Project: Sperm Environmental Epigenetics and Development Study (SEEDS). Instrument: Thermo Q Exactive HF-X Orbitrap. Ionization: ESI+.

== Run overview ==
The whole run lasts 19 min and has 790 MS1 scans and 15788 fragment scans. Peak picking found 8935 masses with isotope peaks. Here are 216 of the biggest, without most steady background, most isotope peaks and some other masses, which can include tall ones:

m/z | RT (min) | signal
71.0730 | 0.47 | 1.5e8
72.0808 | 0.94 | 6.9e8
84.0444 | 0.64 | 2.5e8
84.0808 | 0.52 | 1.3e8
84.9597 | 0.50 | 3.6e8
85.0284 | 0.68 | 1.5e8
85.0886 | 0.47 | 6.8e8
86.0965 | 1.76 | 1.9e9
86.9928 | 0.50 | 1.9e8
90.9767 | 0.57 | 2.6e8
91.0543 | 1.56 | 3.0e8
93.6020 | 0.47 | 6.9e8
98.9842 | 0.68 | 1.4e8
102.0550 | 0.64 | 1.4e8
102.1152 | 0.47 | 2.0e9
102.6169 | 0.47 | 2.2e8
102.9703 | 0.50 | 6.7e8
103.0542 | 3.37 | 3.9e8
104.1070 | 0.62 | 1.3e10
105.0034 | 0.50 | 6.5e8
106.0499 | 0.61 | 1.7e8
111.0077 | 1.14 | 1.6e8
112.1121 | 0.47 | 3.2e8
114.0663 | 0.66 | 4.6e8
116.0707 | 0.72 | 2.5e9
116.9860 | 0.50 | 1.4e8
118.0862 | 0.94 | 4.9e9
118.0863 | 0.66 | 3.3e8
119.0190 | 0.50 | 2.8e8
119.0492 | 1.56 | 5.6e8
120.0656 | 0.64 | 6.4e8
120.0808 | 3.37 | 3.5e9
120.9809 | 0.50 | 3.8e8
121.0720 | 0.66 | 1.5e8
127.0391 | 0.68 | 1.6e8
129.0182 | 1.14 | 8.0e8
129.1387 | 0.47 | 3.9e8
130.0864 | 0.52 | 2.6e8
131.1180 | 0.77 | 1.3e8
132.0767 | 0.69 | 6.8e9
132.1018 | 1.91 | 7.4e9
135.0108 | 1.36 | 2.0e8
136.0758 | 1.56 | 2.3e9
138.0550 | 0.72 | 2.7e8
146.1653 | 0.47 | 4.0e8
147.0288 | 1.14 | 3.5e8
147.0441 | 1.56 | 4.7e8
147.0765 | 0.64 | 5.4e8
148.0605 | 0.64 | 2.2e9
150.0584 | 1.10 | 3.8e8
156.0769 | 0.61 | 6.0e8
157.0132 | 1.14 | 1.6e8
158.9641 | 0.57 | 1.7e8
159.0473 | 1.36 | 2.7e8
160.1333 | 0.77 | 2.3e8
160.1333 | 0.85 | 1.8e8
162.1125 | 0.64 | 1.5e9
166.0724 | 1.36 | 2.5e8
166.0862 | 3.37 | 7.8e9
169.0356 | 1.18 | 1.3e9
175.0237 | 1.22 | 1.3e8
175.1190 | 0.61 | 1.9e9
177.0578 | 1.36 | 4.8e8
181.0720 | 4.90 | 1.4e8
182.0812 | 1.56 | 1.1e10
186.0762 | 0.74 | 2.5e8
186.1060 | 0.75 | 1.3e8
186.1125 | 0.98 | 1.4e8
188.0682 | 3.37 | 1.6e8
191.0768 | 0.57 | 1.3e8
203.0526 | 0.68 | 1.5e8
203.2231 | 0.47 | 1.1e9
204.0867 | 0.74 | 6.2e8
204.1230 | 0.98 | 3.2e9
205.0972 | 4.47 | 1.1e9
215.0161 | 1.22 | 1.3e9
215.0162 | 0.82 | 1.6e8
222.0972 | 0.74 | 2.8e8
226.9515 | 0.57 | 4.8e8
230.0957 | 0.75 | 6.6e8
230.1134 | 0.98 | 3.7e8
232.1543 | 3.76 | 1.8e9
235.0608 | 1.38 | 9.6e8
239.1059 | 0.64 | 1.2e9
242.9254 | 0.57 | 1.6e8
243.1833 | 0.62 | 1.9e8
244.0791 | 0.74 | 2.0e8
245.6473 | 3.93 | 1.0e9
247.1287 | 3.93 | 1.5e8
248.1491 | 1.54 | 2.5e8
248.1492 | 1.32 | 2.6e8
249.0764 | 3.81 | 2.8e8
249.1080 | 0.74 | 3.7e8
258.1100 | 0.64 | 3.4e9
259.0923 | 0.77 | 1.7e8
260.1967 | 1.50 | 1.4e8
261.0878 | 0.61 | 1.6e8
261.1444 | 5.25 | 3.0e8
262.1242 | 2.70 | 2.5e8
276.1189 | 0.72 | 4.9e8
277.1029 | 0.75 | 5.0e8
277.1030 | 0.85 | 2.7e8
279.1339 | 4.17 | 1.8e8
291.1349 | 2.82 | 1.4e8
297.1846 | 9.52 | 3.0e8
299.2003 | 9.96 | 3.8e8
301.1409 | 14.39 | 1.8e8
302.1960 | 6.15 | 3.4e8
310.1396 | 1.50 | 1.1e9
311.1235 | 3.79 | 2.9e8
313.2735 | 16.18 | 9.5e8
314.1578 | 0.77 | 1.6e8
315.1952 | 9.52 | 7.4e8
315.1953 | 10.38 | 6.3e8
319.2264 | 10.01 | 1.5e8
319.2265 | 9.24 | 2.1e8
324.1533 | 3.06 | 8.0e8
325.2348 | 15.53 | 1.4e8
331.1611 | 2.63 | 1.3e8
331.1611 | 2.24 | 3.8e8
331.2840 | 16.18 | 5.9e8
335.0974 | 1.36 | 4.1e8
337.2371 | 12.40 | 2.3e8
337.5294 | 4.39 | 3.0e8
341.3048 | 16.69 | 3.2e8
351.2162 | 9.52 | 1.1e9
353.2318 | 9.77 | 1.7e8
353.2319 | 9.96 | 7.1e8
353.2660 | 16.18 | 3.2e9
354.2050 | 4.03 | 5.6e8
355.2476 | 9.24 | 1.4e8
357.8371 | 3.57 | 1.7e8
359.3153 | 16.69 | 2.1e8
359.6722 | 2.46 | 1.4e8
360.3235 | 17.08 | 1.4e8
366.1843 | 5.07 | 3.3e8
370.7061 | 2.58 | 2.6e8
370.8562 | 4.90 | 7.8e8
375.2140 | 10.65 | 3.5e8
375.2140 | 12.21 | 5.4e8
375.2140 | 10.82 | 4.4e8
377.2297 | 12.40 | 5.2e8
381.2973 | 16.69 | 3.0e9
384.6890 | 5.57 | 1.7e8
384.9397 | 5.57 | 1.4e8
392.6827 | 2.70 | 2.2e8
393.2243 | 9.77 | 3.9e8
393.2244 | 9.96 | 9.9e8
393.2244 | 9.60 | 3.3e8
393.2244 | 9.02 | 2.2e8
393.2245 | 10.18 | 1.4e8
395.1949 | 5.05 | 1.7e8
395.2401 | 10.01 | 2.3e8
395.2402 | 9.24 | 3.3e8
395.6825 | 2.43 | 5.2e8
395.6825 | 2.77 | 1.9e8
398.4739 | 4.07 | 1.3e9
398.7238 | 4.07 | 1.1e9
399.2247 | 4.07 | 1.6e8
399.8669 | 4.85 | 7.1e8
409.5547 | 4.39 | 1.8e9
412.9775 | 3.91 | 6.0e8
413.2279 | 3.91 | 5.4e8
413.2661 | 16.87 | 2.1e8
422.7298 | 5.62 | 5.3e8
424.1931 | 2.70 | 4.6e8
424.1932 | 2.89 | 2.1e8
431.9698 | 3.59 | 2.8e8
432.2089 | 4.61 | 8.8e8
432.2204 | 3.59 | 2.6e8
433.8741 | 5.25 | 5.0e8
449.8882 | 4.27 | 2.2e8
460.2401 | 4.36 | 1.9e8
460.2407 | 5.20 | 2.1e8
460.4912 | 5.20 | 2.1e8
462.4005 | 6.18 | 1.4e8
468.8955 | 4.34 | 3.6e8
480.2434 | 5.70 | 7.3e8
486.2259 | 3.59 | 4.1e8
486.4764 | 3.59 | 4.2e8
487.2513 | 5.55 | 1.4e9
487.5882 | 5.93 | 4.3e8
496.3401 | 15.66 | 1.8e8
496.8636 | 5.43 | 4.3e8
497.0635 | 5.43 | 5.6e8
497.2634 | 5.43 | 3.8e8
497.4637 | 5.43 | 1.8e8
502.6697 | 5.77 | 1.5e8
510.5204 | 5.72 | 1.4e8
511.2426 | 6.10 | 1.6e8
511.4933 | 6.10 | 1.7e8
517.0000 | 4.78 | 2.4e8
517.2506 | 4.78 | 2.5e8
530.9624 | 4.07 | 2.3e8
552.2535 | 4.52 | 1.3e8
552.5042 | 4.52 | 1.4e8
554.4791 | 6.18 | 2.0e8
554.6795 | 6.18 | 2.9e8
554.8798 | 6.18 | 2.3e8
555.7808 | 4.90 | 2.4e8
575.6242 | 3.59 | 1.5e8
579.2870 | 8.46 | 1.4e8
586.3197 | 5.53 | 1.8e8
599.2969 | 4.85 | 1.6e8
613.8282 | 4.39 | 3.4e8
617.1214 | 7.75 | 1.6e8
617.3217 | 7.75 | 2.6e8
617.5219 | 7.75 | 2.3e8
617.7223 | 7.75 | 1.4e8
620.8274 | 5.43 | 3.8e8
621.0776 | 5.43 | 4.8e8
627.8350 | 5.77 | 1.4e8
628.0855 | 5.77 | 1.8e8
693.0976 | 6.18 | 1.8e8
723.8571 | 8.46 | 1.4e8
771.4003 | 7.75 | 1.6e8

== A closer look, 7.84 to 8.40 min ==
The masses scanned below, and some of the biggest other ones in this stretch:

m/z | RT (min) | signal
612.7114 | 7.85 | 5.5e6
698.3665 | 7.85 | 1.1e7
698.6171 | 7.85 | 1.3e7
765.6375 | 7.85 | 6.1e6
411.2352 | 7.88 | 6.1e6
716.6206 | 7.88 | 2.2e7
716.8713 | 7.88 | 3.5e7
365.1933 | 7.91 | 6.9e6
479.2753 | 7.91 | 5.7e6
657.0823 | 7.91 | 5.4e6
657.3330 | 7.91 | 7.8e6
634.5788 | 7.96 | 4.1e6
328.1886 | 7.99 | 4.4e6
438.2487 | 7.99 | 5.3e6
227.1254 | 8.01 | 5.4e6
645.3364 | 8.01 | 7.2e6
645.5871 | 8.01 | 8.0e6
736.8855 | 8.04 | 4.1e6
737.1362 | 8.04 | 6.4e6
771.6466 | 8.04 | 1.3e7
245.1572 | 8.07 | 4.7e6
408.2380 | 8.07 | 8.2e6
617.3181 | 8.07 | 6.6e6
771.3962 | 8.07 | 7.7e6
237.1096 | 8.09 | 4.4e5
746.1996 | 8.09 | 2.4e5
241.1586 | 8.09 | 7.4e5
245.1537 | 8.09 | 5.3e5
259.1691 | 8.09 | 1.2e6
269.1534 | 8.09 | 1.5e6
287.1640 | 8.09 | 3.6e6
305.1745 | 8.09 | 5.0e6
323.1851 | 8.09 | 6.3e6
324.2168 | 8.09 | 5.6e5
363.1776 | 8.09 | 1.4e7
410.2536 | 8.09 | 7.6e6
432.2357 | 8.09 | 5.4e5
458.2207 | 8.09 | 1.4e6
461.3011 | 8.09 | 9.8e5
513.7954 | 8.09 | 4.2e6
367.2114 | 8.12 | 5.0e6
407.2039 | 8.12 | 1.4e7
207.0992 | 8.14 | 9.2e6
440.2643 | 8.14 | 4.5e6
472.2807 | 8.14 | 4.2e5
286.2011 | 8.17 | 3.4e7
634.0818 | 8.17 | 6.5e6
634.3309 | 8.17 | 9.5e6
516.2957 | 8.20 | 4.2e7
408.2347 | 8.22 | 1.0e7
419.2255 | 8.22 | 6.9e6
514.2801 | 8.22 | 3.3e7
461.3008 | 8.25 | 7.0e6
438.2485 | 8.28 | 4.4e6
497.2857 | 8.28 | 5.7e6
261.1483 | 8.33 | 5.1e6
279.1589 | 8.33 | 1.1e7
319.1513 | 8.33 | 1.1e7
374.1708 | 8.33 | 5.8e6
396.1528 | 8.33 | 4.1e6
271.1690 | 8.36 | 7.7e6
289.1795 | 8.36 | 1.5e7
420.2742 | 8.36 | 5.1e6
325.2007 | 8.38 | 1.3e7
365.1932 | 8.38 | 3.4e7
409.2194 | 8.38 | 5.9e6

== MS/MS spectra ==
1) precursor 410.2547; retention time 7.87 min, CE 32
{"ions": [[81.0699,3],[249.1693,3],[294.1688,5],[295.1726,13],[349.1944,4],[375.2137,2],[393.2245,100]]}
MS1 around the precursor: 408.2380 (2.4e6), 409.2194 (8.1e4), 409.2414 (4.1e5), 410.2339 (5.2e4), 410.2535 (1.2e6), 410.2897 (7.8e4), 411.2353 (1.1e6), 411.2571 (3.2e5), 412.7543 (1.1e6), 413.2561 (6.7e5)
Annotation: Ion formula C22H36NO6+; adduct and structure open. A better scan would help confirm this.

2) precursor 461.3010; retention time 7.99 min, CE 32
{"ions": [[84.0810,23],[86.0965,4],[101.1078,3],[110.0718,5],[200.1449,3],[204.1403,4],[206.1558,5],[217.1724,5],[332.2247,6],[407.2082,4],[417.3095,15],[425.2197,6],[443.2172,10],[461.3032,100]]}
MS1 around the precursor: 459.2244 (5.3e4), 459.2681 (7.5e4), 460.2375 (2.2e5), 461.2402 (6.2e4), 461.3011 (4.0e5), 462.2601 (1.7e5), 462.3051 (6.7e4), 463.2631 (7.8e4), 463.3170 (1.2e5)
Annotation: Ion formula probably C26H41N2O5+. A better scan would help confirm this.

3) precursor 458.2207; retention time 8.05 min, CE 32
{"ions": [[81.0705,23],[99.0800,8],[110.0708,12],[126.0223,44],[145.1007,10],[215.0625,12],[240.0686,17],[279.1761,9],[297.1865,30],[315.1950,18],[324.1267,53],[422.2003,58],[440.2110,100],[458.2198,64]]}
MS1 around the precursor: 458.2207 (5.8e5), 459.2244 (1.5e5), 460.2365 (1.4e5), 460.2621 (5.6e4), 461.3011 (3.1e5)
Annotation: Ion formula probably C22H36NO7S+.
Peak formulas, by exact mass:
458.2198 precursor
440.2110 C22H34NO6S+ loss of H2O
422.2003 C22H32NO5S+ loss of 2 H2O
324.1267 C16H22NO4S+
315.1950 C20H27O3+
240.0686 C11H14NO3S+
145.1007 C11H13+
126.0223 C2H8NO3S+
99.0800 C6H11O+
81.0705 C6H9+

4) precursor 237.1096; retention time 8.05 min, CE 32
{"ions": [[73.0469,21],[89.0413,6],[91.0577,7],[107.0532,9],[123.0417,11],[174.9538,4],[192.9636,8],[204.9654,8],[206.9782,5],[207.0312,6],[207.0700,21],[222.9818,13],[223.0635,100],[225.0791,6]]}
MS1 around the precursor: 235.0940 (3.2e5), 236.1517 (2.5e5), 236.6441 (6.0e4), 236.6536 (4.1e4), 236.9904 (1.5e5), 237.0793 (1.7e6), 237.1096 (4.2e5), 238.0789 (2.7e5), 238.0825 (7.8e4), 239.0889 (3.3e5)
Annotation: Reads as siloxane background ion. The spectrum may be mixed.

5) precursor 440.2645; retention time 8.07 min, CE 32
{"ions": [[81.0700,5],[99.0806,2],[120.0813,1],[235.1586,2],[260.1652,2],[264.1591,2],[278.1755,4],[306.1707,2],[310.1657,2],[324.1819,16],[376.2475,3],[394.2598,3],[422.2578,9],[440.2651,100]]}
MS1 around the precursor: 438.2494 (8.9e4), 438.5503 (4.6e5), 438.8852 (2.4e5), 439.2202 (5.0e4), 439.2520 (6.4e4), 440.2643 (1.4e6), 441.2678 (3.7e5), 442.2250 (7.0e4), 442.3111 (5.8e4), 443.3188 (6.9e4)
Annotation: Ion formula probably C23H38NO7+.
Peak formulas, by exact mass:
440.2651 precursor
394.2598 C22H36NO5+ loss of CH2O2
376.2475 C22H34NO4+ loss of CH2O2 + H2O
324.1819 C17H26NO5+
310.1657 C16H24NO5+
306.1707 C17H24NO4+
278.1755 C16H24NO3+
264.1591 C15H22NO3+
260.1652 C16H22NO2+
120.0813 C8H10N+
99.0806 C6H11O+
81.0700 C6H9+

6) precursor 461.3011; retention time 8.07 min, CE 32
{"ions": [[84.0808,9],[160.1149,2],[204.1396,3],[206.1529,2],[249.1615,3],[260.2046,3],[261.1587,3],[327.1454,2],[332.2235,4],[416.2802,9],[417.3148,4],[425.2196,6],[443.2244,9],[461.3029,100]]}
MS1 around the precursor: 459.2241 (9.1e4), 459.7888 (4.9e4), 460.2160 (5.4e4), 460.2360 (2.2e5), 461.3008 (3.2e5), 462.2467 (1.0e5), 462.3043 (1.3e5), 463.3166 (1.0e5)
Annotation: Ion formula probably C26H41N2O5+. A better scan would help confirm this.

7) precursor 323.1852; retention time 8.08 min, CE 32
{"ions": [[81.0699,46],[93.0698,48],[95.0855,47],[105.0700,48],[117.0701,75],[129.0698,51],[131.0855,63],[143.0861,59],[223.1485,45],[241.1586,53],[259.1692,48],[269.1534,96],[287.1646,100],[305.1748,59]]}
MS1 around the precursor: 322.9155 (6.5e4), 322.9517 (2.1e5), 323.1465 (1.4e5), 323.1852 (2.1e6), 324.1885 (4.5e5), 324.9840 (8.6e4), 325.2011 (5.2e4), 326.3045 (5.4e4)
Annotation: Ion formula C18H27O5+; adduct and structure open.
Peak formulas, by exact mass:
305.1748 C18H25O4+ loss of H2O
287.1646 C18H23O3+ loss of 2 H2O
269.1534 C18H21O2+ loss of 3 H2O
259.1692 C17H23O2+ loss of CH2O2 + H2O
241.1586 C17H21O+
223.1485 C17H19+
143.0861 C11H11+
131.0855 C10H11+
129.0698 C10H9+
117.0701 C9H9+
105.0700 C8H9+
95.0855 C7H11+
93.0698 C7H9+
81.0699 C6H9+

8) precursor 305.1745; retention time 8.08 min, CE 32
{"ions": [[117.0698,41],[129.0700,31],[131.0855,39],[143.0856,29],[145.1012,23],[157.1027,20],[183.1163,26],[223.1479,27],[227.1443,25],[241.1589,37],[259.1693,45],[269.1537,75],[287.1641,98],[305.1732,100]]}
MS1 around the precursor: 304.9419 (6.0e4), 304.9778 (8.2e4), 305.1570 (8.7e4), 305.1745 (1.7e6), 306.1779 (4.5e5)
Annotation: Elutes with scan 7, and together they fit one molecule, C18H26O5, as [M+H]+ there and [M+H-H2O]+ here. The ion is then C18H25O4+.
Peak formulas, by exact mass:
305.1732 precursor
287.1641 C18H23O3+ loss of H2O
269.1537 C18H21O2+ loss of 2 H2O
259.1693 C17H23O2+ loss of CH2O2
241.1589 C17H21O+ loss of CH2O2 + H2O
223.1479 C17H19+
183.1163 C14H15+
145.1012 C11H13+
143.0856 C11H11+
131.0855 C10H11+
129.0700 C10H9+
117.0698 C9H9+

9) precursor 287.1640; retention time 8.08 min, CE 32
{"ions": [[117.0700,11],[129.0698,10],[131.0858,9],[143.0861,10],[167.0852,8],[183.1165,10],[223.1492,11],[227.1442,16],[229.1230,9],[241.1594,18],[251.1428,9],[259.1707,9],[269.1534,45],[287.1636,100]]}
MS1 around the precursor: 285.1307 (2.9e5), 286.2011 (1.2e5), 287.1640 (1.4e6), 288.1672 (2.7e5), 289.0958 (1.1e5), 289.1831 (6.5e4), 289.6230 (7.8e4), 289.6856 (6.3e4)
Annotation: Comes out with scan 7, and together they fit one molecule, C18H26O5, as [M+H]+ there and [M+H-2H2O]+ here. The ion is then C18H23O3+.
Peak formulas, by exact mass:
287.1636 precursor
269.1534 C18H21O2+ loss of H2O
251.1428 C18H19O+ loss of 2 H2O
241.1594 C17H21O+ loss of CH2O2
229.1230 C15H17O2+ loss of C3H6O
223.1492 C17H19+ loss of CH2O2 + H2O
183.1165 C14H15+
167.0852 C13H11+
143.0861 C11H11+
131.0858 C10H11+
129.0698 C10H9+
117.0700 C9H9+

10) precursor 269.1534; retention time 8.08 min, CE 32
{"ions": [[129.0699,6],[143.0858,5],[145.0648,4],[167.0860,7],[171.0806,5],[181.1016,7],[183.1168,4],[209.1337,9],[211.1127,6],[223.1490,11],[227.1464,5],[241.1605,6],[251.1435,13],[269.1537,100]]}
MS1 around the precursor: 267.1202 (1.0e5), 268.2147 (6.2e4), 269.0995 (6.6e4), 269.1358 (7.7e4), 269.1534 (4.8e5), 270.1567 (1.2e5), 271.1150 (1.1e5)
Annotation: Appears at about the same time as scan 7, whose fragments include this mass, so it may be a piece formed before the scan. Without that clue: Ion formula C18H21O2+; adduct and structure open.
Peak formulas, by exact mass:
269.1537 precursor
251.1435 C18H19O+ loss of H2O
223.1490 C17H19+ loss of CH2O2
211.1127 C15H15O+ loss of C3H6O
183.1168 C14H15+ loss of C4H6O2
181.1016 C14H13+ loss of C4H8O2
171.0806 C12H11O+ loss of C6H10O
167.0860 C13H11+
145.0648 C10H9O+
143.0858 C11H11+
129.0699 C10H9+

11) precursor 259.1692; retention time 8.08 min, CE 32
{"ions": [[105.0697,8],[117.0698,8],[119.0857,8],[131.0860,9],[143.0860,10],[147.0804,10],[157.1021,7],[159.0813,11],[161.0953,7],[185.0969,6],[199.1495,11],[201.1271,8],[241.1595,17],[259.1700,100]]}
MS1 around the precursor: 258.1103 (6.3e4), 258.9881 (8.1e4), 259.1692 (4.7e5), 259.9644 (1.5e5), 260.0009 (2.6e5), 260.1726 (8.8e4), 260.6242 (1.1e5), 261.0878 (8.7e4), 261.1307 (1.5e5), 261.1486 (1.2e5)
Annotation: Comes out with scan 7, whose fragments include this mass, so it may be a piece broken off in the ion source. Going by this scan only: Ion formula C17H23O2+; adduct and structure open.
Peak formulas, by exact mass:
259.1700 precursor
241.1595 C17H21O+ loss of H2O
201.1271 C14H17O+ loss of C3H6O
185.0969 C13H13O+ loss of C4H10O
161.0953 C11H13O+ loss of C6H10O
159.0813 C11H11O+
157.1021 C12H13+
147.0804 C10H11O+
143.0860 C11H11+
131.0860 C10H11+
119.0857 C9H11+
117.0698 C9H9+
105.0697 C8H9+

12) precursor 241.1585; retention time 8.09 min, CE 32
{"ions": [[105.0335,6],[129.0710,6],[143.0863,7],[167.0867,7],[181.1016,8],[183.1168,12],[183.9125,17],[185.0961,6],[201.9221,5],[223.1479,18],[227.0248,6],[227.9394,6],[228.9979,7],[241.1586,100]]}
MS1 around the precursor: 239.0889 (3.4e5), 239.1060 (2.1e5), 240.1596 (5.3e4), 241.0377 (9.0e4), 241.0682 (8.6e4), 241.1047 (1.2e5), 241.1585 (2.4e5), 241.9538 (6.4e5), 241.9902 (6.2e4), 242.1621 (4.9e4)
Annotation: Elutes with scan 7, which has this ion among its fragments, so it may be a piece broken off in the ion source. Going by this scan only: Ion formula C17H21O+; adduct and structure open.
Peak formulas, by exact mass:
241.1586 precursor
223.1479 C17H19+ loss of H2O
185.0961 C13H13O+ loss of C4H8
183.1168 C14H15+ loss of C3H6O
181.1016 C14H13+ loss of C3H8O
143.0863 C11H11+ loss of C6H10O
105.0335 C7H5O+

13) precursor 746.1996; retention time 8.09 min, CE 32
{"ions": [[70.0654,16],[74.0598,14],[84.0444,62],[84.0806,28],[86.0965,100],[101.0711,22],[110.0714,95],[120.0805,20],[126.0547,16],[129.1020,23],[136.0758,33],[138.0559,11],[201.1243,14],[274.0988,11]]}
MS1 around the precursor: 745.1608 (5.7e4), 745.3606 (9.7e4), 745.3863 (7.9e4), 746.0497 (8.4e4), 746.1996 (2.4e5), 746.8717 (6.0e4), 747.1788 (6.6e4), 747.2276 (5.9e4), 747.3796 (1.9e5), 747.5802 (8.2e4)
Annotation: Fragments with one fitting formula: 136.0758 C8H10NO+, 129.1020 C6H13N2O+, 126.0547 C6H8NO2+, 120.0805 C8H10N+, 110.0714 C5H8N3+, 101.0711 C4H9N2O+, 86.0965 C5H12N+, 84.0806 C5H10N+, 84.0444 C4H6NO+, 74.0598 C3H8NO+, 70.0654 C4H8N+. Often a marker: 136.0758 (tyrosine immonium), 120.0805 (phenylalanine immonium), 110.0714 (histidine immonium); isomers are possible. Formula: undetermined. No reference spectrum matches.

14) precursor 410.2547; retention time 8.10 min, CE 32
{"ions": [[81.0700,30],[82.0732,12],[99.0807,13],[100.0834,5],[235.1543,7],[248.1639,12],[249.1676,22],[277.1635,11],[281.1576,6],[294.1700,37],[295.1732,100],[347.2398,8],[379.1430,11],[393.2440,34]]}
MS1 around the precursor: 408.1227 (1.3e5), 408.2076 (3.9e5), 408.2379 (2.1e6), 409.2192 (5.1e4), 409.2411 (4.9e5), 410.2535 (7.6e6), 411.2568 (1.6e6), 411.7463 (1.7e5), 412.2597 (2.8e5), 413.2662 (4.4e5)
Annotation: Ion formula C22H36NO6+; adduct and structure open. A better scan would help confirm this. Some main peaks are unassigned, so the spectrum may be mixed.

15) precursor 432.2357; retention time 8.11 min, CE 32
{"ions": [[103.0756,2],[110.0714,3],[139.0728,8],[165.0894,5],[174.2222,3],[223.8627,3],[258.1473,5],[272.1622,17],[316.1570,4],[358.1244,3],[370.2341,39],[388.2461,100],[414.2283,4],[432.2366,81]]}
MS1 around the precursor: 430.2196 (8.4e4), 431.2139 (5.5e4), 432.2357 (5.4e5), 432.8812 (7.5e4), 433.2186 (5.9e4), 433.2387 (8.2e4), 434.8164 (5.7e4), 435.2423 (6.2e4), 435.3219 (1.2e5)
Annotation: Likely formula C22H35NO6 ([M+Na]+, ion C22H35NNaO6+).
Peak formulas, by exact mass:
432.2366 precursor
388.2461 C21H35NNaO4+ loss of CO2
272.1622 C15H23NNaO2+
258.1473 C14H21NNaO2+
165.0894 C8H14NaO2+
139.0728 C6H12NaO2+

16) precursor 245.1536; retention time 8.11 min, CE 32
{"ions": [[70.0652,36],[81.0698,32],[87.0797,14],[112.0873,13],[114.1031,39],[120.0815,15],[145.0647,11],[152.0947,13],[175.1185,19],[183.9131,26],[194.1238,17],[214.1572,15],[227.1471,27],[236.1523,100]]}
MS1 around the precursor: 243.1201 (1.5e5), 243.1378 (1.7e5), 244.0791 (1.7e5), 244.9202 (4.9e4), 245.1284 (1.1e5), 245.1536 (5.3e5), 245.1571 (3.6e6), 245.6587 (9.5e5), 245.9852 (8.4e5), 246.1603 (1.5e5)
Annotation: Fragments with one fitting formula: 112.0873 C5H10N3+, 81.0698 C6H9+, 70.0652 C4H8N+. Often a marker: 70.0652 (proline immonium); isomers are possible. Formula: undetermined. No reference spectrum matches. The spectrum may be mixed.

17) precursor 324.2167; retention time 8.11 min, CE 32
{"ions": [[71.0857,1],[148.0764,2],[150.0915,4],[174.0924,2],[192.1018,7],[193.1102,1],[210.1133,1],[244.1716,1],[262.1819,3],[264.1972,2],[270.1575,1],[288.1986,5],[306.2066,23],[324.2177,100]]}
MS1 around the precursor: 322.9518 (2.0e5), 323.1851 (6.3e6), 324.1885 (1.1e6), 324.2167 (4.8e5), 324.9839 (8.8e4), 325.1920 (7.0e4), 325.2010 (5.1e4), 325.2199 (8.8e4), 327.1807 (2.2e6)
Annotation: Ion formula C18H30NO4+; adduct and structure open.
Peak formulas, by exact mass:
324.2177 precursor
306.2066 C18H28NO3+ loss of H2O
210.1133 C11H16NO3+
192.1018 C11H14NO2+
174.0924 C11H12NO+
150.0915 C9H12NO+
148.0764 C9H10NO+
71.0857 C5H11+

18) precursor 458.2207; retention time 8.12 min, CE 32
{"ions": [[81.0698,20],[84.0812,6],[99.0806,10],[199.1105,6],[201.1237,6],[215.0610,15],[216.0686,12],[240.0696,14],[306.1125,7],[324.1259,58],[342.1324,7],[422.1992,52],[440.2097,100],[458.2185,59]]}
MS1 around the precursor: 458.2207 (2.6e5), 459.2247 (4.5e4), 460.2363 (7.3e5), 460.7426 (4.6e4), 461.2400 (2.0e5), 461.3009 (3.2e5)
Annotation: Ion formula probably C22H36NO7S+. A better scan would help confirm this.
Peak formulas, by exact mass:
458.2185 precursor
440.2097 C22H34NO6S+ loss of H2O
422.1992 C22H32NO5S+ loss of 2 H2O
324.1259 C16H22NO4S+
240.0696 C11H14NO3S+
216.0686 C9H14NO3S+
215.0610 C9H13NO3S+•
99.0806 C6H11O+
84.0812 C5H10N+
81.0698 C6H9+

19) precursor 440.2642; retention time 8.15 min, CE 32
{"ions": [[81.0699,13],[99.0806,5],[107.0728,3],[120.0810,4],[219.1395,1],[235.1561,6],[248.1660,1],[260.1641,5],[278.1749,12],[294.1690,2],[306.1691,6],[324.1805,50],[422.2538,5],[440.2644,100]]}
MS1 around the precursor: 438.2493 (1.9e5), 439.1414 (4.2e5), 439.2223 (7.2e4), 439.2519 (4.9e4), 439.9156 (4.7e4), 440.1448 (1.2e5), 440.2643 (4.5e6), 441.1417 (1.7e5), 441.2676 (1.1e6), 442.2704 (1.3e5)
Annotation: C23H38NO7+ fits the precursor's mass; [M+H]+ of C23H37NO7. Structure not assigned.
Peak formulas, by exact mass:
440.2644 precursor
422.2538 C23H36NO6+ loss of H2O
324.1805 C17H26NO5+
306.1691 C17H24NO4+
278.1749 C16H24NO3+
260.1641 C16H22NO2+
235.1561 C14H21NO2+•
120.0810 C8H10N+
99.0806 C6H11O+
81.0699 C6H9+

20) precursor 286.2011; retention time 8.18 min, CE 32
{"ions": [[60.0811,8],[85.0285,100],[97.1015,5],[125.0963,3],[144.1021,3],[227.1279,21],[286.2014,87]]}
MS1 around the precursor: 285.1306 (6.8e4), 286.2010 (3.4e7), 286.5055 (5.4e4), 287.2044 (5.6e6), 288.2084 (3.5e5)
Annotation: Ion formula C15H28NO4+; adduct and structure open. Likely class: Fatty Acyls.
Peak formulas, by exact mass:
286.2014 precursor
227.1279 C12H19O4+ loss of C3H9N
97.1015 C7H13+
85.0285 C4H5O2+
60.0811 C3H10N+

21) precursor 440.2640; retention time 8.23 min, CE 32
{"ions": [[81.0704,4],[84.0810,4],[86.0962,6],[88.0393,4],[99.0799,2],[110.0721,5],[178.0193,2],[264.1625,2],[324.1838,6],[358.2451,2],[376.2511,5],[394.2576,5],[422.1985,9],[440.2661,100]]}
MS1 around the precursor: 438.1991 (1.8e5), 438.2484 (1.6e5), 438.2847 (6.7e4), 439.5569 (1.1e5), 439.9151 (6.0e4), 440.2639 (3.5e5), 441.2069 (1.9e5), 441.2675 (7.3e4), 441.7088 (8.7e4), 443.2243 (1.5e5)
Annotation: Fragments with one fitting formula: 88.0393 C3H6NO2+, 86.0962 C5H12N+, 84.0810 C5H10N+, 81.0704 C6H9+. Often a marker: 86.0962 (leucine or isoleucine immonium), 84.0810 (lysine or pipecolate immonium); isomers are possible. Formula: undetermined. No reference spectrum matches.

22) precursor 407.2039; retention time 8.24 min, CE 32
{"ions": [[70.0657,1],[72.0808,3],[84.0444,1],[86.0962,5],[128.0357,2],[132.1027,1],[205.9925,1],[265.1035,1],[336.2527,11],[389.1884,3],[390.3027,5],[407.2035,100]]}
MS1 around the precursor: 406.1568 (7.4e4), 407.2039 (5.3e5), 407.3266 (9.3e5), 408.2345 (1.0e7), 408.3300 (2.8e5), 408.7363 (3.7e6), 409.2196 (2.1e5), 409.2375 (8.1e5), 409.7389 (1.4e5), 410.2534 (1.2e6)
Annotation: Fragments with one fitting formula: 86.0962 C5H12N+, 84.0444 C4H6NO+, 72.0808 C4H10N+, 70.0657 C4H8N+. Often a marker: 86.0962 (leucine or isoleucine immonium); isomers are possible. Formula: undetermined. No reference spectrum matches. The spectrum may be mixed.

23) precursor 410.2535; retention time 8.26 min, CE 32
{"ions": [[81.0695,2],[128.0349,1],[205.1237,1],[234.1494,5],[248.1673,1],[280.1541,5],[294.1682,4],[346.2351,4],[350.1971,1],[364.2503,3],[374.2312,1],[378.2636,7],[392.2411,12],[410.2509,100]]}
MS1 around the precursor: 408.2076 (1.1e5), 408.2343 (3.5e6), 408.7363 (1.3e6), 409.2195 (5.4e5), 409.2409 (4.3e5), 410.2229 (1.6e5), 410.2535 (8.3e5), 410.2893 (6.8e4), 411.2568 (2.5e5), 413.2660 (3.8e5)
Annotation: Elutes with scan 15, and the two masses fit one molecule, C22H35NO6, as [M+Na]+ there and [M+H]+ here. Going by this scan only: Fragments with one fitting formula: 81.0695 C6H9+. Formula: undetermined. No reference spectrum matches.

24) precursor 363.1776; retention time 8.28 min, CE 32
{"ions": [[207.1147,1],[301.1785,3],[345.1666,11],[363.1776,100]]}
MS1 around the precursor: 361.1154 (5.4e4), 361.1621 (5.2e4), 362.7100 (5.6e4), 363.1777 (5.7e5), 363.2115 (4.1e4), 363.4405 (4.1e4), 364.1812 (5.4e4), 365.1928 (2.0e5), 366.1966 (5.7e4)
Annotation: Ion formula probably C18H28NaO6+.
Peak formulas, by exact mass:
363.1776 precursor
345.1666 C18H26NaO5+ loss of H2O
301.1785 C17H26NaO3+ loss of CH2O3

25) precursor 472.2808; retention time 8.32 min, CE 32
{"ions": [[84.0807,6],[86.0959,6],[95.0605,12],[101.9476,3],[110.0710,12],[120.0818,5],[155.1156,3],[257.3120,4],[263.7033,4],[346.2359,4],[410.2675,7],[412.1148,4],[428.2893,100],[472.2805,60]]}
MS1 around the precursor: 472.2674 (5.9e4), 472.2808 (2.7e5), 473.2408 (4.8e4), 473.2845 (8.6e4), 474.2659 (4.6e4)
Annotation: Fragments with one fitting formula: 110.0710 C5H8N3+, 95.0605 C5H7N2+, 86.0959 C5H12N+, 84.0807 C5H10N+. Formula: undetermined. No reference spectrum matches.

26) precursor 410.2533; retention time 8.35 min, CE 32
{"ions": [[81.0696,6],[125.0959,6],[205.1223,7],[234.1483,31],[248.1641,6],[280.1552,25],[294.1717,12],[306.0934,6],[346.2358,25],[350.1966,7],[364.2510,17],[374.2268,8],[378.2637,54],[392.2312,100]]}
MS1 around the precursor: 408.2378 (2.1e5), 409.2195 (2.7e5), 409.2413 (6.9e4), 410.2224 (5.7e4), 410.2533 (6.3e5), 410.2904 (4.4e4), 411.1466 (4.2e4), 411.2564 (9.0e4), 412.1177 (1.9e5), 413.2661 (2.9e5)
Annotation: This mass peaks at the same time as that of scan 15, and together they fit one molecule, C22H35NO6, as [M+Na]+ there and [M+H]+ here. The ion is then C22H36NO6+.

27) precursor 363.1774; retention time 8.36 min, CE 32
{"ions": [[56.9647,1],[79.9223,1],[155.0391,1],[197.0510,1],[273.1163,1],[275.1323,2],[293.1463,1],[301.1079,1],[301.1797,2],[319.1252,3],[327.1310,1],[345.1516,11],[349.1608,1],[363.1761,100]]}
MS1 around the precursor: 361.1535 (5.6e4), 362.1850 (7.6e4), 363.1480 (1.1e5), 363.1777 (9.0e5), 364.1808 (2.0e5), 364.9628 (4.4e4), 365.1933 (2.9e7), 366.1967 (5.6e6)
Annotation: Ion formula C18H28NaO6+; adduct and structure open. A better scan would help confirm this.

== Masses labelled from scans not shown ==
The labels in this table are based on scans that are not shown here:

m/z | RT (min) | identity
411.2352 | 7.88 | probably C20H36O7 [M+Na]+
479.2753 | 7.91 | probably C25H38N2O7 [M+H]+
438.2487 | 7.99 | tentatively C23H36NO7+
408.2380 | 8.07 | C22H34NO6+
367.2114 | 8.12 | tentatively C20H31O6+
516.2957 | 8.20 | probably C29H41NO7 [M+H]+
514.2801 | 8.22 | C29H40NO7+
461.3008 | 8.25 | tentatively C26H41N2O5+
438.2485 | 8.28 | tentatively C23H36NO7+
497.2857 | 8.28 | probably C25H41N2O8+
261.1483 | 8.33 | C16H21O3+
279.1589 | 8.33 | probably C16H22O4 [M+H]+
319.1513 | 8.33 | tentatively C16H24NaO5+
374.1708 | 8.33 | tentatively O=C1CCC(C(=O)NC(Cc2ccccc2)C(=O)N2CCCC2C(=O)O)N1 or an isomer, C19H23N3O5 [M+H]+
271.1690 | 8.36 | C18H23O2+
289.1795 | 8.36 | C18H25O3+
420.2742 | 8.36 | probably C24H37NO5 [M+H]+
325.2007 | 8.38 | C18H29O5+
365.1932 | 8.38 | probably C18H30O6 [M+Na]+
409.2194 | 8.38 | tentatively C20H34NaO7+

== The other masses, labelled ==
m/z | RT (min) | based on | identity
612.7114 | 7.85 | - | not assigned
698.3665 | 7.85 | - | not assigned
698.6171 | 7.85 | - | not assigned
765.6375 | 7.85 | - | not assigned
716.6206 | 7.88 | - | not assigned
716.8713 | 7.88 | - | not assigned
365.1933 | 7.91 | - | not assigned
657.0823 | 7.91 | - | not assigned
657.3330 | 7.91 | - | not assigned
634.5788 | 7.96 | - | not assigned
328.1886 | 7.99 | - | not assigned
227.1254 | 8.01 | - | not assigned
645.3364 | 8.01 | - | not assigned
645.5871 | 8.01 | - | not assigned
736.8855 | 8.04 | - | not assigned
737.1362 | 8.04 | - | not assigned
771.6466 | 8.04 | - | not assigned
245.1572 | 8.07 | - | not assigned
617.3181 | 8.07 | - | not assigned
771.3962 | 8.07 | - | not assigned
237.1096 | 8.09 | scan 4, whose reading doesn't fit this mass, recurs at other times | not assigned (perhaps background, or a peak's tail)
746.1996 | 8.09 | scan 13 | not assigned
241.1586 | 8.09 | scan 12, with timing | C17H21O+, probably an in-source fragment of the molecule that gives 323.1851 (C18H26O5)
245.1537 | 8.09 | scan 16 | not assigned
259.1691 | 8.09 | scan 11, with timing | C17H23O2+, probably an in-source fragment of the molecule that gives 323.1851 (C18H26O5)
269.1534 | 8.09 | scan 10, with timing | C18H21O2+, probably an in-source fragment of the molecule that gives 323.1851 (C18H26O5)
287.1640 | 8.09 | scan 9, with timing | probably [M+H-2H2O]+ of the molecule that gives 323.1851 (C18H26O5)
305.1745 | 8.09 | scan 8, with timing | probably [M+H-H2O]+ of the molecule that gives 323.1851 (C18H26O5)
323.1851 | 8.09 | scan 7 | C18H27O5+, which with 305.1745, 287.1640, 241.1586, 259.1691 and 269.1534 fits [M+H]+ of C18H26O5
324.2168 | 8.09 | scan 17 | C18H30NO4+
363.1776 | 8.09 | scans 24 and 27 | tentatively C18H28NaO6+
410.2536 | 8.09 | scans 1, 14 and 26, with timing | probably [M+H]+ of the molecule that gives 432.2357 (C22H35NO6)
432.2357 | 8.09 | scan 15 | probably C22H35NO6 [M+Na]+
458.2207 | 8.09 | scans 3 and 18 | tentatively C22H36NO7S+
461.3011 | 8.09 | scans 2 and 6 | tentatively C26H41N2O5+
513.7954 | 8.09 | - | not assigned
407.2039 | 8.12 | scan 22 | not assigned
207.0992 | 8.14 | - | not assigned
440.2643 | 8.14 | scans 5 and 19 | probably C23H37NO7 [M+H]+
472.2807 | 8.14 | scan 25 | not assigned
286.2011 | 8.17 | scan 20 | C15H28NO4+
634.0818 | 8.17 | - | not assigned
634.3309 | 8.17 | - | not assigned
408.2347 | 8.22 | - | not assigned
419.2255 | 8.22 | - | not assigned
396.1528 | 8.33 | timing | probably [M+Na]+ of the molecule that gives 374.1708 (C19H23N3O5)

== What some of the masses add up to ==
- At 8.09 min, 2 masses probably come from one molecule, C22H35NO6: 432.2357 [M+Na]+ and 410.2536 [M+H]+.
- At 8.09 min, 6 masses probably come from one molecule, C18H26O5: 323.1851 [M+H]+, 305.1745 [M+H-H2O]+, 287.1640 [M+H-2H2O]+, 241.1586 fragment, 259.1691 fragment and 269.1534 fragment.
- At 8.33 min, 2 masses probably come from one molecule, tentatively O=C1CCC(C(=O)NC(Cc2ccccc2)C(=O)N2CCCC2C(=O)O)N1 or an isomer (C19H23N3O5): 374.1708 [M+H]+ and 396.1528 [M+Na]+.